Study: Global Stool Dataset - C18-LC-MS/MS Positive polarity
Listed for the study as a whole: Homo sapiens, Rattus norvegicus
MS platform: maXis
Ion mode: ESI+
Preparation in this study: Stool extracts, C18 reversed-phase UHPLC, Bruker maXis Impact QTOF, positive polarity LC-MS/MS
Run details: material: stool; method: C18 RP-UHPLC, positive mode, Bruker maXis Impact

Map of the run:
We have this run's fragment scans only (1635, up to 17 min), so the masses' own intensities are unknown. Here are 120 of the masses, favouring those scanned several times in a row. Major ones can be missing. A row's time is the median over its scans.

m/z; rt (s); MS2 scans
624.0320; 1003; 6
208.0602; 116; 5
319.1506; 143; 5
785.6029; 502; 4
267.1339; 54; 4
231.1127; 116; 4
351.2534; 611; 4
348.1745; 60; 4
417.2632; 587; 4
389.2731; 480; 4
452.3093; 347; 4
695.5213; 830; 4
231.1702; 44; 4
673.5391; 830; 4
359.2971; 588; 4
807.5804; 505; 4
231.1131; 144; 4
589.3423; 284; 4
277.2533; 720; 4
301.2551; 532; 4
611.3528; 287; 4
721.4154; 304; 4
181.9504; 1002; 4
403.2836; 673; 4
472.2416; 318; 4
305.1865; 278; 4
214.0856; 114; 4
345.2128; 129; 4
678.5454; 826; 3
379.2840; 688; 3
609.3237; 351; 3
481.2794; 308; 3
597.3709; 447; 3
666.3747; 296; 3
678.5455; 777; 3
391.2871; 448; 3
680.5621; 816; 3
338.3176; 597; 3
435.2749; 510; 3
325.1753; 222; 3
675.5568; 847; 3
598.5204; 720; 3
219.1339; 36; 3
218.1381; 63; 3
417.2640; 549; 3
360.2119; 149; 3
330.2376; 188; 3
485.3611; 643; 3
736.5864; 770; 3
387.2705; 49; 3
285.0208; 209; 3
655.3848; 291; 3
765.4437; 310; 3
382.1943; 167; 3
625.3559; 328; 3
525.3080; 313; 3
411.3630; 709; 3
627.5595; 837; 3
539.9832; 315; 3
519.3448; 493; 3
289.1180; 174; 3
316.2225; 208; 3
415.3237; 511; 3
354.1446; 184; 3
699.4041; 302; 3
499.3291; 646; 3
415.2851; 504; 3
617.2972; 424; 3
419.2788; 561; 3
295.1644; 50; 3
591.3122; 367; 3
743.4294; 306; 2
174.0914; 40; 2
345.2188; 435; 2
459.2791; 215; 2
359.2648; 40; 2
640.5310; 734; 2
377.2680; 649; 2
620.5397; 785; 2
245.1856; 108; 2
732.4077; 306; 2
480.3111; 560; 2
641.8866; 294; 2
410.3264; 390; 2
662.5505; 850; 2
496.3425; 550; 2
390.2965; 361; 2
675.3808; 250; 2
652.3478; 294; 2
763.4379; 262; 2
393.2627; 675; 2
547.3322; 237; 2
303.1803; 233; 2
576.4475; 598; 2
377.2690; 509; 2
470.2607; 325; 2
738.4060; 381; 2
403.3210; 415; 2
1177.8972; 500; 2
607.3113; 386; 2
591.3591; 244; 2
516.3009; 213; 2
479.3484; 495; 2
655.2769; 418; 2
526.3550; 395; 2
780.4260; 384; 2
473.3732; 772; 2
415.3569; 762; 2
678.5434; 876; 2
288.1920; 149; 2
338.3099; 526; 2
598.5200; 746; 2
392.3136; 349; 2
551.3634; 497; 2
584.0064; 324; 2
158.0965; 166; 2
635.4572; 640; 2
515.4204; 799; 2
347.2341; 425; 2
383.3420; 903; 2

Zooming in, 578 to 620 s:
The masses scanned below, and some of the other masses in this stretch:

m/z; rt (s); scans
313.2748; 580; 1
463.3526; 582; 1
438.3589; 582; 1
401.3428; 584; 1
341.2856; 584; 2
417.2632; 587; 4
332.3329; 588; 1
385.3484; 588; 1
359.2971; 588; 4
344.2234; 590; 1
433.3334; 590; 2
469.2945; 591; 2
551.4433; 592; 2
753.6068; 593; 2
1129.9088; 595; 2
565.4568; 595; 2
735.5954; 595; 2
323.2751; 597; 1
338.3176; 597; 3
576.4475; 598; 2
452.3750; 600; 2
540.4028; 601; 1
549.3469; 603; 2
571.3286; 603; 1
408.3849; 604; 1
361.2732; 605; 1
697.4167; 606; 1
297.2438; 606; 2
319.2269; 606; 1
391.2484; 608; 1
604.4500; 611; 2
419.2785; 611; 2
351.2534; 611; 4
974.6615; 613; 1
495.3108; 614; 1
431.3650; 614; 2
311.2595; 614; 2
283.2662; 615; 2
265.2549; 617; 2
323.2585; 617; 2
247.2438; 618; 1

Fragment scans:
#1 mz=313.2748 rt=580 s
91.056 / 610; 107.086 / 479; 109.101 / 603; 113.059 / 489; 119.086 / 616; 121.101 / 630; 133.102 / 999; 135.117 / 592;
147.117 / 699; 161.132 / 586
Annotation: Ion C19H37O3+, likely [M+H]+ of C19H36O3; structure open. Confidence 0.80.
Peak assignments:
  91.056 = C7H7+
  107.086 = C8H11+
  109.101 = C8H13+
  113.059 = C6H9O2+
  119.086 = C9H11+
  121.101 = C9H13+
  133.102 = C10H13+
  135.117 = C10H15+
  147.117 = C11H15+
  161.132 = C12H17+

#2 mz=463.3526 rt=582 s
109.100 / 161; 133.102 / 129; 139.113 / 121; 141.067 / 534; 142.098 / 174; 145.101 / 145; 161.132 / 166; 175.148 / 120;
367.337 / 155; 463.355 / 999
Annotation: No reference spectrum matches. Candidate ion formulas, none certain: C27H47N2O4+ 0.16. Fragments with one fitting formula: 133.102 C10H13+.

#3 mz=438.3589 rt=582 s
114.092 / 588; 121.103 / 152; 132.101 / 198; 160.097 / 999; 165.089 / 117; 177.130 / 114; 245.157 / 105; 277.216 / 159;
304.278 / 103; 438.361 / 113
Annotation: Best ion formula, uncertain: C26H48NO4+. Confidence 0.77.
Peak assignments:
  114.092 = C6H12NO+
  121.103 = C9H13+
  132.101 = C6H14NO2+
  160.097 = C7H14NO3+
  277.216 = C18H29O2+
  438.361 = precursor

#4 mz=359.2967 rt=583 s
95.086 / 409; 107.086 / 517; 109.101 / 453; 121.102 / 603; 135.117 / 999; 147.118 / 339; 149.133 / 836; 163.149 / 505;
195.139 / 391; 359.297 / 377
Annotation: Composition C24H39O2+; not identified further. Confidence 1.00.
Peak assignments:
  95.086 = C7H11+
  107.086 = C8H11+
  109.101 = C8H13+
  121.102 = C9H13+
  135.117 = C10H15+
  147.118 = C11H15+
  149.133 = C11H17+
  163.149 = C12H19+
  195.139 = C12H19O2+
  359.297 = precursor

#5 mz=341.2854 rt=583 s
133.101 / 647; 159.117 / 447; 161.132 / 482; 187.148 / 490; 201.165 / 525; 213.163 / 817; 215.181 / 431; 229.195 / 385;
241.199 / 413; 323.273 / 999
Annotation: Composition C24H37O+; not identified further. Confidence 1.00.
Peak assignments:
  133.101 = C10H13+
  159.117 = C12H15+
  161.132 = C12H17+
  187.148 = C14H19+
  201.165 = C15H21+
  213.163 = C16H21+
  215.181 = C16H23+
  229.195 = C17H25+
  241.199 = C18H25+
  323.273 = C24H35+ loss of H2O

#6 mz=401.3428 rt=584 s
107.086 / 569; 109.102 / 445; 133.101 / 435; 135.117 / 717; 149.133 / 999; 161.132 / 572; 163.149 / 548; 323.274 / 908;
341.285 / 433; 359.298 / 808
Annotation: Best ion formula, uncertain: C27H45O2+. Confidence 0.52.
Peak assignments:
  107.086 = C8H11+
  109.102 = C8H13+
  133.101 = C10H13+
  135.117 = C10H15+
  149.133 = C11H17+
  161.132 = C12H17+
  163.149 = C12H19+
  323.274 = C24H35+
  341.285 = C24H37O+ loss of C3H8O
  359.298 = C24H39O2+ loss of C3H6
Structure candidates for C27H46O3 [M+H-H2O]+, most likely first:
  CC(C)OC(=O)CCC(C)C1CCC2C3CCC4CC(O)CCC4(C)C3CCC12C 19%
  CCCOC(=O)CCC(C)C1CCC2C3CCC4CC(O)CCC4(C)C3CCC12C 6%
  CCCOC1CCC2(C)C(CCC3C2CCC2(C)C(C(C)CCC(=O)O)CCC32)C1 3%
  not listed 72%

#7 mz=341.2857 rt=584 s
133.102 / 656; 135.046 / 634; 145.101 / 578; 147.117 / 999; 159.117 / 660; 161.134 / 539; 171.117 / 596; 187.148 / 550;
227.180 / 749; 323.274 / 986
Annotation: Composition C24H37O+; not identified further. Confidence 0.97.
Peak assignments:
  133.102 = C10H13+
  145.101 = C11H13+
  147.117 = C11H15+
  159.117 = C12H15+
  161.134 = C12H17+
  171.117 = C13H15+
  187.148 = C14H19+
  227.180 = C17H23+
  323.274 = C24H35+ loss of H2O

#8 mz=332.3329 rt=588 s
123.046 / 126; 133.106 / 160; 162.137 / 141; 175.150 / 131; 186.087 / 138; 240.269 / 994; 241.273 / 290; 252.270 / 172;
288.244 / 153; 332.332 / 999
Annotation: [M]+ of C23H42N; a weak lead is Benzyl-dimethyl-tetradecylammonium, CCCCCCCCCCCCCC[N+](C)(C)Cc1ccccc1 or something close to it. Much of the strong signal is not assigned to this ion.

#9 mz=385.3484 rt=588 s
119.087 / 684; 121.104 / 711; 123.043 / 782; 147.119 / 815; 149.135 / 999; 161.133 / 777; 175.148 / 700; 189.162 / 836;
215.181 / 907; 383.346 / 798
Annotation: Composition C27H45O+; not identified further. Much of the strong signal is not assigned to this ion.

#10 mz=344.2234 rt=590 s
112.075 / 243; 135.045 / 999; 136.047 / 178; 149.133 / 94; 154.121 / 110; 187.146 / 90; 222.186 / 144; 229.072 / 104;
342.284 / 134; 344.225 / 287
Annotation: Ion C21H30NO3+, likely [M+H]+ of C21H29NO3; structure open. Confidence 0.73.
Peak assignments:
  112.075 = C6H10NO+
  135.045 = C8H7O2+
  149.133 = C11H17+
  222.186 = C14H24NO+
  344.225 = precursor
Structure candidates for C21H29NO3 [M+H]+, most likely first:
  Piperolein B, O=C(CCCCCCC=Cc1ccc2c(c1)OCO2)N1CCCCC1 15%
  11-(1,3-benzodioxol-5-yl)-N-propan-2-ylundeca-2,4-dienamide, CC(C)NC(=O)C=CC=CCCCCCCc1ccc2c(c1)OCO2 3%
  not listed 82%

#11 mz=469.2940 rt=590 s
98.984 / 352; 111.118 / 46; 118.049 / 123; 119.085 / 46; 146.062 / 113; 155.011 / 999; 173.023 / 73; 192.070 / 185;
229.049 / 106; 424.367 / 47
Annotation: Tentatively the lipid LPG O-16:1 (C22H45O8P, [M+H]+). A better scan would help confirm this. Confidence 0.59.
Peak assignments:
  98.984 = H4O4P+
  111.118 = C8H15+
  119.085 = C9H11+
  155.011 = C3H8O5P+

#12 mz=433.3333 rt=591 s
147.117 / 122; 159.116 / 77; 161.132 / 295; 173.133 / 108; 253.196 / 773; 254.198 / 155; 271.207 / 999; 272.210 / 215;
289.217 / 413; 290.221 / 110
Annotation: [M+H]+ of C27H44O4; a weak lead is Gitogenin, CC1CCC2(OC1)OC1CC3C4CCC5CC(O)C(O)CC5(C)C4CCC3(C)C1C2C or something close to it. Confidence 0.51.
Peak assignments:
  147.117 = C11H15+
  159.116 = C12H15+
  161.132 = C12H17+
  173.133 = C13H17+
  271.207 = C19H27O+
  289.217 = C19H29O2+
Structure candidates for C27H44O4 [M+H]+, most likely first:
  Gitogenin, CC1CCC2(OC1)OC1CC3C4CCC5CC(O)C(O)CC5(C)C4CCC3(C)C1C2C 39%
  Rockogenin, CC1CCC2(OC1)OC1CC3C4CCC5CC(O)CCC5(C)C4CC(O)C3(C)C1C2C 7%
  Chlorogenin, CC1CCC2(OC1)OC1CC3C4CC(O)C5CC(O)CCC5(C)C4CCC3(C)C1C2C 5%
  5beta-spirostan-1beta,3alpha-diol, CC1CCC2(OC1)OC1CC3C4CCC5CC(O)CC(O)C5(C)C4CCC3(C)C1C2C 4%
  not listed 45%

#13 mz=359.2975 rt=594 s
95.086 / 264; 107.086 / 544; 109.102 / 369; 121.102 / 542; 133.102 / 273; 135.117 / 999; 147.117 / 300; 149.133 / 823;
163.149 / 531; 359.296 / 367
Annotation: Composition C24H39O2+; not identified further. May be an in-source fragment. Confidence 1.00.
Peak assignments:
  95.086 = C7H11+
  107.086 = C8H11+
  109.102 = C8H13+
  121.102 = C9H13+
  133.102 = C10H13+
  135.117 = C10H15+
  147.117 = C11H15+
  149.133 = C11H17+
  163.149 = C12H19+
  359.296 = precursor

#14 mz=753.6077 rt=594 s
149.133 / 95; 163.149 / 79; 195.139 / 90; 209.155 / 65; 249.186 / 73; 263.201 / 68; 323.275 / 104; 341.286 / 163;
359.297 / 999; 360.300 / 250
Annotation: Composition C48H81O6+; not identified further. Confidence 1.00.
Peak assignments:
  149.133 = C11H17+
  163.149 = C12H19+
  195.139 = C12H19O2+
  209.155 = C13H21O2+
  249.186 = C16H25O2+
  263.201 = C17H27O2+
  323.275 = C24H35+
  341.286 = C24H37O+
  359.297 = C24H39O2+

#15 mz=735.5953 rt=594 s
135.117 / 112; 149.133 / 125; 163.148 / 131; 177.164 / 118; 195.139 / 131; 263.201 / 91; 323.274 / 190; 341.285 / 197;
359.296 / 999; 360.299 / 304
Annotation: [M+H]+ of C48H78O5; a weak lead is CC(CCC(=O)OC1CCC2(C)C(CCC3C2CCC2(C)C(C(C)CCC(=O)O)CCC32)C1)C1CCC2C3CCC4CC(O)CCC4(C)C3CCC12C or something close to it. Confidence 0.51.
Peak assignments:
  135.117 = C10H15+
  149.133 = C11H17+
  163.148 = C12H19+
  177.164 = C13H21+
  195.139 = C12H19O2+
  263.201 = C17H27O2+
  323.274 = C24H35+
  341.285 = C24H37O+
  359.296 = C24H39O2+
Structure candidates for C48H78O5 [M+H]+, most likely first:
  CC(CCC(=O)OC1CCC2(C)C(CCC3C2CCC2(C)C(C(C)CCC(=O)O)CCC32)C1)C1CCC2C3CCC4CC(O)CCC4(C)C3CCC12C 25%
  CC(CCC(=O)OC(=O)CCC(C)C1CCC2C3CCC4CC(O)CCC4(C)C3CCC12C)C1CCC2C3CCC4CC(O)CCC4(C)C3CCC12C 4%
  not listed 71%

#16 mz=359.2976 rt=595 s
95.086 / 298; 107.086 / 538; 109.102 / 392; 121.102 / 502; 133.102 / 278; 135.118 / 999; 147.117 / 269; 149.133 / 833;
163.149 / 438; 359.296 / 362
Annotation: Composition C24H39O2+; not identified further. May be an in-source fragment. Confidence 1.00.
Peak assignments:
  95.086 = C7H11+
  107.086 = C8H11+
  109.102 = C8H13+
  121.102 = C9H13+
  133.102 = C10H13+
  135.118 = C10H15+
  147.117 = C11H15+
  149.133 = C11H17+
  163.149 = C12H19+
  359.296 = precursor

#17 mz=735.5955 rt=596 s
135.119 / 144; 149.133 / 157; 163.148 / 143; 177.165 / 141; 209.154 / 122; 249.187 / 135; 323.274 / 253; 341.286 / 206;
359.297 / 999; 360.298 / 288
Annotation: [M+H]+ of C48H78O5; a weak lead is CC(CCC(=O)OC1CCC2(C)C(CCC3C2CCC2(C)C(C(C)CCC(=O)O)CCC32)C1)C1CCC2C3CCC4CC(O)CCC4(C)C3CCC12C or something close to it. Confidence 0.51.
Peak assignments:
  135.119 = C10H15+
  149.133 = C11H17+
  163.148 = C12H19+
  177.165 = C13H21+
  209.154 = C13H21O2+
  249.187 = C16H25O2+
  323.274 = C24H35+
  341.286 = C24H37O+
  359.297 = C24H39O2+
Structure candidates for C48H78O5 [M+H]+, most likely first:
  CC(CCC(=O)OC1CCC2(C)C(CCC3C2CCC2(C)C(C(C)CCC(=O)O)CCC32)C1)C1CCC2C3CCC4CC(O)CCC4(C)C3CCC12C 25%
  CC(CCC(=O)OC(=O)CCC(C)C1CCC2C3CCC4CC(O)CCC4(C)C3CCC12C)C1CCC2C3CCC4CC(O)CCC4(C)C3CCC12C 4%
  not listed 71%

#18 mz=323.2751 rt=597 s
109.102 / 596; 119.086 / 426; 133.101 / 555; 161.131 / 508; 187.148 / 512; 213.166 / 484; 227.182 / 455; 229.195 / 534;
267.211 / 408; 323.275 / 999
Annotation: Best ion formula, uncertain: C24H35+. Confidence 0.78.
Peak assignments:
  109.102 = C8H13+
  119.086 = C9H11+
  133.101 = C10H13+
  161.131 = C12H17+
  187.148 = C14H19+
  213.166 = C16H21+
  227.182 = C17H23+ loss of C7H12
  229.195 = C17H25+ loss of C7H10
  267.211 = C20H27+ loss of C4H8
  323.275 = precursor

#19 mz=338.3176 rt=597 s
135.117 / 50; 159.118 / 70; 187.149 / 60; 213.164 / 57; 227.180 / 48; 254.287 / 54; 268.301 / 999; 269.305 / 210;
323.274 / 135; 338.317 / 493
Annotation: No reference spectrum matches. Candidate ion formulas, none certain: C20H40N3O+ 0.16.

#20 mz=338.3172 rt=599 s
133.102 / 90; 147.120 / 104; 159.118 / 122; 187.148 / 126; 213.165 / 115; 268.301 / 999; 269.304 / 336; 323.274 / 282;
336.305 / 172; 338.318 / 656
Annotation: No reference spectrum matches. No formula scored well.

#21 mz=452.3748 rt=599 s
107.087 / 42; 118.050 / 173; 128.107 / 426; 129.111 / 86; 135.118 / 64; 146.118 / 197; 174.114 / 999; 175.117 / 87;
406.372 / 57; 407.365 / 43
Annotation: Best ion formula, uncertain: C27H50NO4+. A better scan would help confirm this. Confidence 0.86.
Peak assignments:
  107.087 = C8H11+
  135.118 = C10H15+
  174.114 = C8H16NO3+
  406.372 = C26H48NO2+ loss of CH2O2

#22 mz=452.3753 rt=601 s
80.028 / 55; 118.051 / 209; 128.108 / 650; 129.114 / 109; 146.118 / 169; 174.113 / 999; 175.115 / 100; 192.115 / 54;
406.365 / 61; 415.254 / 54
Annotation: Best ion formula, uncertain: C27H50NO4+. Confidence 0.66.
Peak assignments:
  118.051 = C4H8NO3+
  128.108 = C7H14NO+
  146.118 = C7H16NO2+
  174.113 = C8H16NO3+
  406.365 = C26H48NO2+ loss of CH2O2

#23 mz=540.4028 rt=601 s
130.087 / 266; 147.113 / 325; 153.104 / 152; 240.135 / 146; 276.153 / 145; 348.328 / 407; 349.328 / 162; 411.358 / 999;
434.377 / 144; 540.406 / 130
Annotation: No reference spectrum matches. No formula scored well. Losses from the precursor: C5H7NO3 to 411.358.

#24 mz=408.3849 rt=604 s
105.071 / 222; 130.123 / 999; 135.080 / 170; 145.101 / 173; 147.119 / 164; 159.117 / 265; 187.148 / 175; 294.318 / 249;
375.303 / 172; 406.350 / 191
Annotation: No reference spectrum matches. Candidate ion formulas, none certain: C26H50NO2+ 0.63. Top candidate: [M+H]+ of C26H49NO2. If C26H50NO2+: fragments: 294.318 C20H40N+, 187.148 C14H19+, 159.117 C12H15+, 147.119 C11H15+, 145.101 C11H13+, 135.080 C9H11O+, 130.123 C7H16NO+, 105.071 C8H9+.

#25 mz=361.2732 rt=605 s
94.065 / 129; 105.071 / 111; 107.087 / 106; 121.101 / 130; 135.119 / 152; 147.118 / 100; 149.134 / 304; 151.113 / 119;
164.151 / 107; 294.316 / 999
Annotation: Best ion formula, uncertain: C23H37O3+. May be an in-source fragment. Much of the strong signal is not assigned to this ion.

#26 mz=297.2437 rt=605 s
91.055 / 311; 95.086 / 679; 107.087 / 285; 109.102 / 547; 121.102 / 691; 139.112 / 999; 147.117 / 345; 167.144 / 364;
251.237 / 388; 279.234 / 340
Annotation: Composition C18H33O3+; not identified further. Confidence 0.99.
Peak assignments:
  91.055 = C7H7+
  95.086 = C7H11+
  107.087 = C8H11+
  109.102 = C8H13+
  121.102 = C9H13+
  139.112 = C9H15O+
  147.117 = C11H15+
  167.144 = C11H19O+
  251.237 = C17H31O+ loss of CH2O2
  279.234 = C18H31O2+ loss of H2O

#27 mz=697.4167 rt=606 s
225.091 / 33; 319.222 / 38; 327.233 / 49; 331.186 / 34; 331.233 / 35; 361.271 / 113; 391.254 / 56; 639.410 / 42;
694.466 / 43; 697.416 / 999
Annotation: Ion C35H62NaO12+, likely [M+Na]+ of C35H62O12; structure open. Another ion of the same compound would help confirm this. Confidence 0.89.
Peak assignments:
  331.186 = C18H28NaO4+
  391.254 = C23H35O5+
  697.416 = precursor

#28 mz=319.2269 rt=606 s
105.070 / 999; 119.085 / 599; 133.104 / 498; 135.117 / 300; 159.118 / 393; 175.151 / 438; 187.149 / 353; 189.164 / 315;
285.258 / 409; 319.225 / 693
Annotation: Composition C18H32NaO3+; not identified further. Another ion of the same compound would help confirm this. Confidence 0.97.
Peak assignments:
  105.070 = C8H9+
  159.118 = C12H15+
  319.225 = precursor

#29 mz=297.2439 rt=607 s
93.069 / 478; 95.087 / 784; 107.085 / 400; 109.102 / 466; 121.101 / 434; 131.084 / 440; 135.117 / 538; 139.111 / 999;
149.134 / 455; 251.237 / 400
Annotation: Composition C18H33O3+; not identified further. Confidence 0.93.
Peak assignments:
  93.069 = C7H9+
  95.087 = C7H11+
  107.085 = C8H11+
  109.102 = C8H13+
  121.101 = C9H13+
  135.117 = C10H15+
  139.111 = C9H15O+
  149.134 = C11H17+
  251.237 = C17H31O+ loss of CH2O2

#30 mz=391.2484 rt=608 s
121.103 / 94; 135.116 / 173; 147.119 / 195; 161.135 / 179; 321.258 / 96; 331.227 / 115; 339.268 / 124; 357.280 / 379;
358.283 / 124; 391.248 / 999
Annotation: Best ion formula, uncertain: C21H36NaO5+. A better scan would help confirm this. Confidence 0.80.
Peak assignments:
  121.103 = C9H13+
  147.119 = C11H15+
  161.135 = C12H17+
  331.227 = C19H32NaO3+ loss of C2H4O2
  391.248 = precursor

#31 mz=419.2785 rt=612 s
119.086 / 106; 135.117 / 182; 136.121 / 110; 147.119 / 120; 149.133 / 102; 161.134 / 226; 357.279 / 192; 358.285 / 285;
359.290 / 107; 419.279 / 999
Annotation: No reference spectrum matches. No formula scored well.

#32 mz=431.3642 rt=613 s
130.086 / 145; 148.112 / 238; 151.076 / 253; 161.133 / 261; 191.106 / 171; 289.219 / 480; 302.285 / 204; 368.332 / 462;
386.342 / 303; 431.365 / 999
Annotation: Composition C27H47N2O2+; not identified further. A better scan would help confirm this. Confidence 0.93.
Peak assignments:
  130.086 = C6H12NO2+
  148.112 = C10H14N+
  151.076 = C9H11O2+
  161.133 = C12H17+
  191.106 = C12H15O2+
  289.219 = C19H29O2+
  302.285 = C21H36N+
  368.332 = C26H42N+ loss of CH5NO2
  386.342 = C26H44NO+ loss of CH3NO
  431.365 = precursor

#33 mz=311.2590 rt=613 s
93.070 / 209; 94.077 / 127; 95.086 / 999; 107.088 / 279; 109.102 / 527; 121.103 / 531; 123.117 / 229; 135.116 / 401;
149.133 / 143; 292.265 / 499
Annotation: Composition C19H35O3+; not identified further. Confidence 1.00. Likely class: Fatty Acyls.
Peak assignments:
  93.070 = C7H9+
  95.086 = C7H11+
  109.102 = C8H13+
  121.103 = C9H13+
  123.117 = C9H15+
  135.116 = C10H15+
  149.133 = C11H17+

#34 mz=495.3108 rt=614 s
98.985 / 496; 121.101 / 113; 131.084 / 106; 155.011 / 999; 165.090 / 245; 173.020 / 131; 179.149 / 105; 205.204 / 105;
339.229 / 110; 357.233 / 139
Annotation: Tentatively the lipid LPG O-18:2 (C24H47O8P, [M+H]+). Confidence 0.57.
Peak assignments:
  98.985 = H4O4P+
  121.101 = C9H13+
  155.011 = C3H8O5P+
  165.090 = C10H13O2+
  173.020 = C3H10O6P+
  339.229 = C16H36O5P+

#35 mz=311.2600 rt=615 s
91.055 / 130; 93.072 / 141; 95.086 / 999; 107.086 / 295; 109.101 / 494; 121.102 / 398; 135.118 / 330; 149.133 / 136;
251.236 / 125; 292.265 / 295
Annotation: Composition C19H35O3+; not identified further. Confidence 1.00.
Peak assignments:
  91.055 = C7H7+
  95.086 = C7H11+
  107.086 = C8H11+
  109.101 = C8H13+
  121.102 = C9H13+
  135.118 = C10H15+
  149.133 = C11H17+
  251.236 = C17H31O+ loss of C2H4O2

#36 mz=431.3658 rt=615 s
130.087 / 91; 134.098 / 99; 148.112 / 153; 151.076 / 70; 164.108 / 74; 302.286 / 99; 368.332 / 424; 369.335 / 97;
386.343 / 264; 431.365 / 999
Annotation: Composition C27H47N2O2+; not identified further. Confidence 0.95.
Peak assignments:
  130.087 = C6H12NO2+
  134.098 = C9H12N+
  148.112 = C10H14N+
  151.076 = C9H11O2+
  164.108 = C10H14NO+
  302.286 = C21H36N+
  368.332 = C26H42N+ loss of CH5NO2
  386.343 = C26H44NO+ loss of CH3NO
  431.365 = precursor

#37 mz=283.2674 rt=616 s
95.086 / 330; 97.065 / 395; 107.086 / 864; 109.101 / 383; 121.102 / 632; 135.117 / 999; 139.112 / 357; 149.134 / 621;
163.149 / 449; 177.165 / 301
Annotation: Best ion formula, uncertain: C18H35O2+. Another ion of the same compound would help confirm this. Confidence 0.74.
Peak assignments:
  95.086 = C7H11+
  97.065 = C6H9O+
  107.086 = C8H11+
  109.101 = C8H13+
  121.102 = C9H13+
  135.117 = C10H15+
  139.112 = C9H15O+
  149.134 = C11H17+

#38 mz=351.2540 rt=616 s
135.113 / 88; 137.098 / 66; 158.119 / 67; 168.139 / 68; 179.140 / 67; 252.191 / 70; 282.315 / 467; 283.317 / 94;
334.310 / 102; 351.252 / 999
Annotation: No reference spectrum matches. No formula scored well. Fragments with one fitting formula: 137.098 C9H13O+.

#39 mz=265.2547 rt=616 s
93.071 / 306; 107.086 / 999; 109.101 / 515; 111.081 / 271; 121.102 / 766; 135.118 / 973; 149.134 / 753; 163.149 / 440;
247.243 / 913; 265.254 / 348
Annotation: Composition C18H33O+; not identified further. Confidence 1.00.
Peak assignments:
  93.071 = C7H9+
  107.086 = C8H11+
  109.101 = C8H13+
  111.081 = C7H11O+
  121.102 = C9H13+
  135.118 = C10H15+
  149.134 = C11H17+
  163.149 = C12H19+
  247.243 = C18H31+ loss of H2O
  265.254 = precursor

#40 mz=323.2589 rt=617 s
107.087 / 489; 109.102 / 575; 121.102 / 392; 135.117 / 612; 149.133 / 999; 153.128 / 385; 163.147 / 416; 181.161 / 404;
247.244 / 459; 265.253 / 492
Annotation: Best ion formula, uncertain: C20H35O3+. Confidence 0.86.
Peak assignments:
  107.087 = C8H11+
  109.102 = C8H13+
  121.102 = C9H13+
  135.117 = C10H15+
  149.133 = C11H17+
  153.128 = C10H17O+
  163.147 = C12H19+
  181.161 = C12H21O+
  247.244 = C18H31+ loss of C2H4O3
  265.253 = C18H33O+ loss of C2H2O2

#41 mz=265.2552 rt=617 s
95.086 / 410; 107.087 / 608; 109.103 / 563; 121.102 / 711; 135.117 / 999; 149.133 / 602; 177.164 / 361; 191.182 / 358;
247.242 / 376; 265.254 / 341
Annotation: Best ion formula, uncertain: C18H33O+. Confidence 0.80.
Peak assignments:
  95.086 = C7H11+
  107.087 = C8H11+
  109.103 = C8H13+
  121.102 = C9H13+
  135.117 = C10H15+
  149.133 = C11H17+
  177.164 = C13H21+ loss of C5H12O
  191.182 = C14H23+ loss of C4H10O
  247.242 = C18H31+ loss of H2O
  265.254 = precursor

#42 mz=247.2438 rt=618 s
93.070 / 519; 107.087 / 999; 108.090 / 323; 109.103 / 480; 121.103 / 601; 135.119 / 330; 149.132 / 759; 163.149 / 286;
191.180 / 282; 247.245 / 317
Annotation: Composition C18H31+; not identified further. Confidence 1.00.
Peak assignments:
  93.070 = C7H9+
  107.087 = C8H11+
  109.103 = C8H13+
  121.103 = C9H13+
  135.119 = C10H15+
  149.132 = C11H17+ loss of C7H14
  163.149 = C12H19+ loss of C6H12
  191.180 = C14H23+ loss of C4H8
  247.245 = precursor

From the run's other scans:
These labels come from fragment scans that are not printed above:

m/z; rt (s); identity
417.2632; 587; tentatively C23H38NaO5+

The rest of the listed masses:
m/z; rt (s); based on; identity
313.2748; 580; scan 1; probably C19H36O3 [M+H]+
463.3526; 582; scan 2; unknown
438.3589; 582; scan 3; tentatively C26H48NO4+
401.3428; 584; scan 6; tentatively C27H45O2+
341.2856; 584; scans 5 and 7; C24H37O+
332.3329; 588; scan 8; tentatively Benzyl-dimethyl-tetradecylammonium or an isomer, C23H42N [M]+ (the spectrum may be mixed), usually a lab contaminant
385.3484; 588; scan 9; probably C27H45O+ (the spectrum may be mixed)
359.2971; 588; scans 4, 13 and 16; C24H39O2+
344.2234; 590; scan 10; probably C21H29NO3 [M+H]+
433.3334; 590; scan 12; tentatively Gitogenin or an isomer, C27H44O4 [M+H]+
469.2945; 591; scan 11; tentatively LPG O-16:1, C22H45O8P [M+H]+
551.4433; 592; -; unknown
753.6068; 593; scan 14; C48H81O6+
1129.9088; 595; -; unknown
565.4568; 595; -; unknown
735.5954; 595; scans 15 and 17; tentatively CC(CCC(=O)OC1CCC2(C)C(CCC3C2CCC2(C)C(C(C)CCC(=O)O)CCC32)C1)C1CCC2C3CCC4CC(O)CCC4(C)C3CCC12C or an isomer, C48H78O5 [M+H]+
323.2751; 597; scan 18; tentatively C24H35+
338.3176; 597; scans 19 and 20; unknown
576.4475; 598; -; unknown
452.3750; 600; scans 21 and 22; tentatively C27H50NO4+
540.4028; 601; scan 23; unknown
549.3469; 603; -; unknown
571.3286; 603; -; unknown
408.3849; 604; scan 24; unknown
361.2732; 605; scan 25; tentatively C23H37O3+ (the spectrum may be mixed)
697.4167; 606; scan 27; probably C35H62O12 [M+Na]+
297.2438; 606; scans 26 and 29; C18H33O3+
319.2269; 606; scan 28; probably C18H32NaO3+
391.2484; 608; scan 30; tentatively C21H36NaO5+
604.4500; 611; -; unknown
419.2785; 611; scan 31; unknown
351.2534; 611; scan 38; unknown
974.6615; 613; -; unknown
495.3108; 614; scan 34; tentatively LPG O-18:2, C24H47O8P [M+H]+
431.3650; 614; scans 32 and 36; probably C27H47N2O2+
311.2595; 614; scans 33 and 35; C19H35O3+
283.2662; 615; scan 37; tentatively C18H35O2+
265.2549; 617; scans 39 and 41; C18H33O+
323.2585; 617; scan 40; tentatively C20H35O3+
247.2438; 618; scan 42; C18H31+